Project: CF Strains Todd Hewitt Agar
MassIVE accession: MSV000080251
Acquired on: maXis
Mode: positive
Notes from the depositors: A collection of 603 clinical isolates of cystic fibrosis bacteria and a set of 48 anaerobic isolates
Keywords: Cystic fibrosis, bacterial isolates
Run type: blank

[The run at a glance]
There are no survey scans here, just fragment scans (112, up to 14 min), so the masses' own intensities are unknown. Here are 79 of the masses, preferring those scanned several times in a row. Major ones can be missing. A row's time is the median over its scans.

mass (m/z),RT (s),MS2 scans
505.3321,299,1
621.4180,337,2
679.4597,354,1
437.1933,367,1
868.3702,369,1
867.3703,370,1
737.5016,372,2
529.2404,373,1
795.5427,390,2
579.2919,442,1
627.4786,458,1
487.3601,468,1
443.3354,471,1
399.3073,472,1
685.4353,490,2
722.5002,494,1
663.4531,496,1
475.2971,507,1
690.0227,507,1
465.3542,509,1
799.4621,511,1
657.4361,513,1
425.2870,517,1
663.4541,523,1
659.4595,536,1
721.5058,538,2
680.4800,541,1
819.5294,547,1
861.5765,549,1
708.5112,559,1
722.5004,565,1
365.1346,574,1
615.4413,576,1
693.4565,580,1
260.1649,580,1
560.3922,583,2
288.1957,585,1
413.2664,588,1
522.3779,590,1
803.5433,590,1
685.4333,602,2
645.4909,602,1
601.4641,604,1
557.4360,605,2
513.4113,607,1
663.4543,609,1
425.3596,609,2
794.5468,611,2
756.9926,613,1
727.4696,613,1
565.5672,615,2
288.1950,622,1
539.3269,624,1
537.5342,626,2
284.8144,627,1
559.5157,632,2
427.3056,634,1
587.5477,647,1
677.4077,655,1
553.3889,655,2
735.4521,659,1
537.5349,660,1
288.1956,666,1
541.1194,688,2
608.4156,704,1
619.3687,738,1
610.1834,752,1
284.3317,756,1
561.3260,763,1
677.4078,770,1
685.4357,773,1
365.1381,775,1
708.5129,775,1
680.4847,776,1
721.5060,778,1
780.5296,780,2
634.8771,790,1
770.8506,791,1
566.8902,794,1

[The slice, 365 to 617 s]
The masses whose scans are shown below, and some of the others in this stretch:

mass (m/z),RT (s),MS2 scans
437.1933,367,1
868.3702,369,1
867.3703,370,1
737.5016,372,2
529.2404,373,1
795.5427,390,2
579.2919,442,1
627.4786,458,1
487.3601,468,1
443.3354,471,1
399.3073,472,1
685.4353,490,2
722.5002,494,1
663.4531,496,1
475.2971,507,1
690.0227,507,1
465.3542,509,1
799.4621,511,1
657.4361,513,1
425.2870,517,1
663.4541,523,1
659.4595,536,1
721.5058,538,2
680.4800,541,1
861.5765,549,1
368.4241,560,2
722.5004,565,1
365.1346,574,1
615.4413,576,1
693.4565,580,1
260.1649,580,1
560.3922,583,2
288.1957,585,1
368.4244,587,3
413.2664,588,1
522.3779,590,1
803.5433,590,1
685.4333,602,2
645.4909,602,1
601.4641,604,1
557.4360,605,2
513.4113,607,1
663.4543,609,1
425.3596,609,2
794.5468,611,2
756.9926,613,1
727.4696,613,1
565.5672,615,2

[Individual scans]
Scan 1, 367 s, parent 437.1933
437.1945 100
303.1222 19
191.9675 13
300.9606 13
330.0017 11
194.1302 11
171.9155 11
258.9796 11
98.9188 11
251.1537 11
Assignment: Tentative composition C24H30NaO6+.

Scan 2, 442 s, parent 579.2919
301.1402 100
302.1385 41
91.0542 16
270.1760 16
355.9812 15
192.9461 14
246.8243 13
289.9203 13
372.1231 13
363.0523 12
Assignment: Tentative composition C32H44NaO8+. This scan alone may not settle the call.

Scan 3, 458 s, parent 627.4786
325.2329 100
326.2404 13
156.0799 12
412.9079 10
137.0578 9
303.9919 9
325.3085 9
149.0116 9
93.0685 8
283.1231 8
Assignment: No formula scored well. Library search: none.

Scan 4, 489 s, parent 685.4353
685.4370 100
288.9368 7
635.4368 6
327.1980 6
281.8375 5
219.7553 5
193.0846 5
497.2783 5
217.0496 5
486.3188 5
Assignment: Ion formula C42H63NaO4P+; adduct and structure open. This ion alone may not settle the call.

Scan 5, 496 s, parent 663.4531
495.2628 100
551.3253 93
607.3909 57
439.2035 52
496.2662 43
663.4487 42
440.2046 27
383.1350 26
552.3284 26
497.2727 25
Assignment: [M+H]+ of C42H63O4P; a weak lead is Tris(2,4-di-tert-butylphenyl)phosphate, CC(C)(C)c1ccc(OP(=O)(Oc2ccc(C(C)(C)C)cc2C(C)(C)C)Oc2ccc(C(C)(C)C)cc2C(C)(C)C)c(C(C)(C)C)c1 or something close to it. Some main peaks are unassigned, so the spectrum may be mixed.

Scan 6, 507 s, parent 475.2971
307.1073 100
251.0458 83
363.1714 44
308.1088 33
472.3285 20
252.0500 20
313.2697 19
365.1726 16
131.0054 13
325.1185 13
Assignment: Tentative composition C28H44O4P+. Likely class: Organic phosphoric acids and derivatives.
Structure candidates for C28H43O4P [M+H]+, most likely first:
  CC(C)(C)CC(C)(C)c1ccc(OP(=O)(O)Oc2ccc(C(C)(C)CC(C)(C)C)cc2)cc1: 0.38
  bis(2,4-ditert-butylphenyl) hydrogen phosphate, CC(C)(C)c1ccc(OP(=O)(O)Oc2ccc(C(C)(C)C)cc2C(C)(C)C)c(C(C)(C)C)c1: 0.11
  bis(4-tert-butylphenyl) 2-ethylhexyl phosphate, CCCCC(CC)COP(=O)(Oc1ccc(C(C)(C)C)cc1)Oc1ccc(C(C)(C)C)cc1: 0.08
  bis(4-octylphenyl) hydrogen phosphate, CCCCCCCCc1ccc(OP(=O)(O)Oc2ccc(CCCCCCCC)cc2)cc1: 0.06
  other: 0.37
Peak assignments:
  363.1714: C20H28O4P+
  307.1073: C16H20O4P+
  251.0458: C12H12O4P+

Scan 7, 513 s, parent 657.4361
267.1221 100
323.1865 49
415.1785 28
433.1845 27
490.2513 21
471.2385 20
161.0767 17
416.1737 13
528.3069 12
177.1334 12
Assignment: Ion C39H61O8+, likely [M+H]+ of C39H60O8; structure open. This scan alone may not settle the call.
Structure candidates for C39H60O8 [M+H]+, most likely first:
  CC(C)(C)c1cc(CCC(=O)OCC(CO)(CO)COC(=O)CCc2cc(C(C)(C)C)c(O)c(C(C)(C)C)c2)cc(C(C)(C)C)c1O: 0.24
  CC(C)(C)c1cc(CCC(=O)OCC(C)(COC(=O)CCc2cc(C(C)(C)C)c(O)c(C(C)(C)C)c2)C(O)O)cc(C(C)(C)C)c1O: 0.07
  CC(C)(C)c1cc(CCC(=O)OCOCCCOCOC(=O)CCc2cc(C(C)(C)C)c(O)c(C(C)(C)C)c2)cc(C(C)(C)C)c1O: 0.03
  other: 0.66
Peak assignments:
  471.2385: C27H35O7+
  433.1845: C23H29O8+
  323.1865: C18H27O5+
  267.1221: C14H19O5+

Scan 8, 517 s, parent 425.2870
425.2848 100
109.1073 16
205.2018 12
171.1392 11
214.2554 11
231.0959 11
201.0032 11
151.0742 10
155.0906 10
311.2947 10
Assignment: Tentative composition C22H42NaO6+. This scan alone may not settle the call.

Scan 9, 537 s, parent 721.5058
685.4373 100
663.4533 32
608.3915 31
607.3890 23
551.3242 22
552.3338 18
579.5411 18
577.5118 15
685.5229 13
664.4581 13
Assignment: Tentative composition C44H70N2O4P+. This ion alone may not settle the call.

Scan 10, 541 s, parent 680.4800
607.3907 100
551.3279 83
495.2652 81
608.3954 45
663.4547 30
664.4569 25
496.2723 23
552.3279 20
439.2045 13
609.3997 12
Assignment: Likely Tris(2,4-di-tert-butylphenyl)phosphate, CC(C)(C)c1ccc(OP(=O)(Oc2ccc(C(C)(C)C)cc2C(C)(C)C)Oc2ccc(C(C)(C)C)cc2C(C)(C)C)c(C(C)(C)C)c1 or a close isomer (C42H63O4P, [M+NH4]+).
Structure candidates for C42H63O4P [M+NH4]+, most likely first:
  Tris(2,4-di-tert-butylphenyl)phosphate, CC(C)(C)c1ccc(OP(=O)(Oc2ccc(C(C)(C)C)cc2C(C)(C)C)Oc2ccc(C(C)(C)C)cc2C(C)(C)C)c(C(C)(C)C)c1: 0.42
  other: 0.58
Peak assignments:
  663.4547: C42H64O4P+ loss of NH3
  607.3907: C38H56O4P+ loss of C4H11N
  551.3279: C34H48O4P+
  495.2652: C30H40O4P+
  439.2045: C26H32O4P+

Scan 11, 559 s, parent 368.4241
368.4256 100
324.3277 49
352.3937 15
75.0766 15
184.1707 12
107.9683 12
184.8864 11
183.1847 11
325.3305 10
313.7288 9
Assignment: Tentative composition C25H54N+. This scan alone may not settle the call.

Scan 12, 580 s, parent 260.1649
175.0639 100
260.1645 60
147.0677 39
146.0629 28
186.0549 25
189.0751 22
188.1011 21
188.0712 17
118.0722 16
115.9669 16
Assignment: Ion formula C16H22NO2+; adduct and structure open. Some main peaks are unassigned, so the spectrum may be mixed.

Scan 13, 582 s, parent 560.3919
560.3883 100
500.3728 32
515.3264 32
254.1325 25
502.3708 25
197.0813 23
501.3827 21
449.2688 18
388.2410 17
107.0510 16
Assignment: Tentative composition C31H55NNaO6+. This scan alone may not settle the call.

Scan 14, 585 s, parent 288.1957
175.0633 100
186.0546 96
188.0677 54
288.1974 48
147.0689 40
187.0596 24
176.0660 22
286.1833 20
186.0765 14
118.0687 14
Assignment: Ion formula C18H26NO2+; adduct and structure open. Some main peaks are unassigned, so the spectrum may be mixed.

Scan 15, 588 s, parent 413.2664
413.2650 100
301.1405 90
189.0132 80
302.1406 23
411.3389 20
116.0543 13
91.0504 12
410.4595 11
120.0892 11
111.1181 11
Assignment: [M+Na]+ of C24H38O4; a weak lead is Diisooctyl phthalate, CC(C)CCCCCOC(=O)c1ccccc1C(=O)OCCCCCC(C)C or something close to it.

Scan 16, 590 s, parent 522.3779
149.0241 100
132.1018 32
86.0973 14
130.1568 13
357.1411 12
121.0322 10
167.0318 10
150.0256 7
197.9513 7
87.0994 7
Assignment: Tentative composition C30H52NO6+.
Peak assignments:
  149.0241: C8H5O3+
  132.1018: C6H14NO2+
  86.0973: C5H12N+

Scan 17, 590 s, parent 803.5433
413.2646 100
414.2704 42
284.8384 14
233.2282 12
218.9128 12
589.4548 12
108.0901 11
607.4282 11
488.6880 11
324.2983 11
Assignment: Comes out with scan 15, and the two masses fit one molecule, C24H38O4, as [M+Na]+ there and [2M+Na]+ here. So this ion is probably C48H76NaO8+.
Peak assignments:
  607.4282: C37H60NaO5+

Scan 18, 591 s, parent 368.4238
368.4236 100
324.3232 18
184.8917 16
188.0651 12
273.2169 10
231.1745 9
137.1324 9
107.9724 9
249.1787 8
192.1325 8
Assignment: Tentative composition C25H54N+. This scan alone may not settle the call.

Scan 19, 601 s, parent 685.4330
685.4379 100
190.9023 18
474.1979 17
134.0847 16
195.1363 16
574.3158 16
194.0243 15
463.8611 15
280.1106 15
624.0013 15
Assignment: Tentative composition C42H63NaO4P+. This ion alone may not settle the call.

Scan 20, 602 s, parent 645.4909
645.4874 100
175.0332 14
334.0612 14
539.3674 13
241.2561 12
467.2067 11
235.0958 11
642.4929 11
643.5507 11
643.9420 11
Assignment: Tentative composition C34H70NaO9+. This ion alone may not settle the call.

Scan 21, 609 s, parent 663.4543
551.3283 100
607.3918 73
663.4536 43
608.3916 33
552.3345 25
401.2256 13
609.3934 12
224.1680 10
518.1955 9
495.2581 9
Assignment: Ion C42H64O4P+, likely [M+H]+ of C42H63O4P; structure open.
Structure candidates for C42H63O4P [M+H]+, most likely first:
  Tris(2,4-di-tert-butylphenyl)phosphate, CC(C)(C)c1ccc(OP(=O)(Oc2ccc(C(C)(C)C)cc2C(C)(C)C)Oc2ccc(C(C)(C)C)cc2C(C)(C)C)c(C(C)(C)C)c1: 0.42
  tris(2,6-ditert-butylphenyl) phosphate, CC(C)(C)c1cccc(C(C)(C)C)c1OP(=O)(Oc1c(C(C)(C)C)cccc1C(C)(C)C)Oc1c(C(C)(C)C)cccc1C(C)(C)C: 0.03
  other: 0.55
Peak assignments:
  663.4536: precursor
  607.3918: C38H56O4P+ loss of C4H8
  551.3283: C34H48O4P+
  401.2256: C24H34O3P+

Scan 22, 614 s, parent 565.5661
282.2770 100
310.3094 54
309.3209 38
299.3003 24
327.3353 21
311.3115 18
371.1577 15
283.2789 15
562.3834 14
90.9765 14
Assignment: Tentative composition C36H73N2O2+. Some main peaks are unassigned, so the spectrum may be mixed.

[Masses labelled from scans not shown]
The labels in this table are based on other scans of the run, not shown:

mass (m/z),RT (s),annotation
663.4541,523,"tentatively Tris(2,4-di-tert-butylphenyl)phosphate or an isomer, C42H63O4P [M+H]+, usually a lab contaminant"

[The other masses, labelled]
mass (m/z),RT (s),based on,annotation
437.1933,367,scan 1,tentatively C24H30NaO6+
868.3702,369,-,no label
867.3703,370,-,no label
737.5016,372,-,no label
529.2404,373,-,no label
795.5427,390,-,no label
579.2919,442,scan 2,tentatively C32H44NaO8+
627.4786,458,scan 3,no label
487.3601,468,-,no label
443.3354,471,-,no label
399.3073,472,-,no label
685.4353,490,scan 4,probably C42H63NaO4P+
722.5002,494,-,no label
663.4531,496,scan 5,"tentatively Tris(2,4-di-tert-butylphenyl)phosphate or an isomer, C42H63O4P [M+H]+ (the spectrum may be mixed), usually a lab contaminant"
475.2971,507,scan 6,tentatively C28H44O4P+
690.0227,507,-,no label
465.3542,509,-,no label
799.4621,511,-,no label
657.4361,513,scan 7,probably C39H60O8 [M+H]+
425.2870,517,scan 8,tentatively C22H42NaO6+
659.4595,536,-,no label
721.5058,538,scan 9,tentatively C44H70N2O4P+
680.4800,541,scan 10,"likely Tris(2,4-di-tert-butylphenyl)phosphate or an isomer, C42H63O4P [M+NH4]+, usually a lab contaminant"
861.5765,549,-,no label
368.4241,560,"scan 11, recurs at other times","tentatively C25H54N+ (perhaps background, or a peak's tail)"
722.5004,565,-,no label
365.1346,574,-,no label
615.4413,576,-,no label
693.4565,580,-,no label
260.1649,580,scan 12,probably C16H22NO2+ (the spectrum may be mixed)
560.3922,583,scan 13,tentatively C31H55NNaO6+
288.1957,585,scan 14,probably C18H26NO2+ (the spectrum may be mixed)
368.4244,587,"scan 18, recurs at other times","tentatively C25H54N+ (perhaps background, or a peak's tail)"
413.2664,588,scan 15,"tentatively Diisooctyl phthalate or an isomer, C24H38O4 [M+Na]+, usually a lab contaminant"
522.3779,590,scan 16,tentatively C30H52NO6+
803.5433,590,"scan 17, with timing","probably [2M+Na]+ of the molecule that gives 413.2664 (tentatively Diisooctyl phthalate or an isomer), usually a lab contaminant"
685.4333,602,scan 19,tentatively C42H63NaO4P+
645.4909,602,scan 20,tentatively C34H70NaO9+
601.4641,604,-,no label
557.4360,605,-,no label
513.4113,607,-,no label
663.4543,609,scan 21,probably C42H63O4P [M+H]+
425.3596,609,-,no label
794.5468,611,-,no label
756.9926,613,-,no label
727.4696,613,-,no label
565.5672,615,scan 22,tentatively C36H73N2O2+ (the spectrum may be mixed)

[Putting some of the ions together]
- At 588 s, 2 masses probably come from one molecule, tentatively Diisooctyl phthalate or an isomer (C24H38O4), usually a lab contaminant: 413.2664 [M+Na]+ and 803.5433 [2M+Na]+.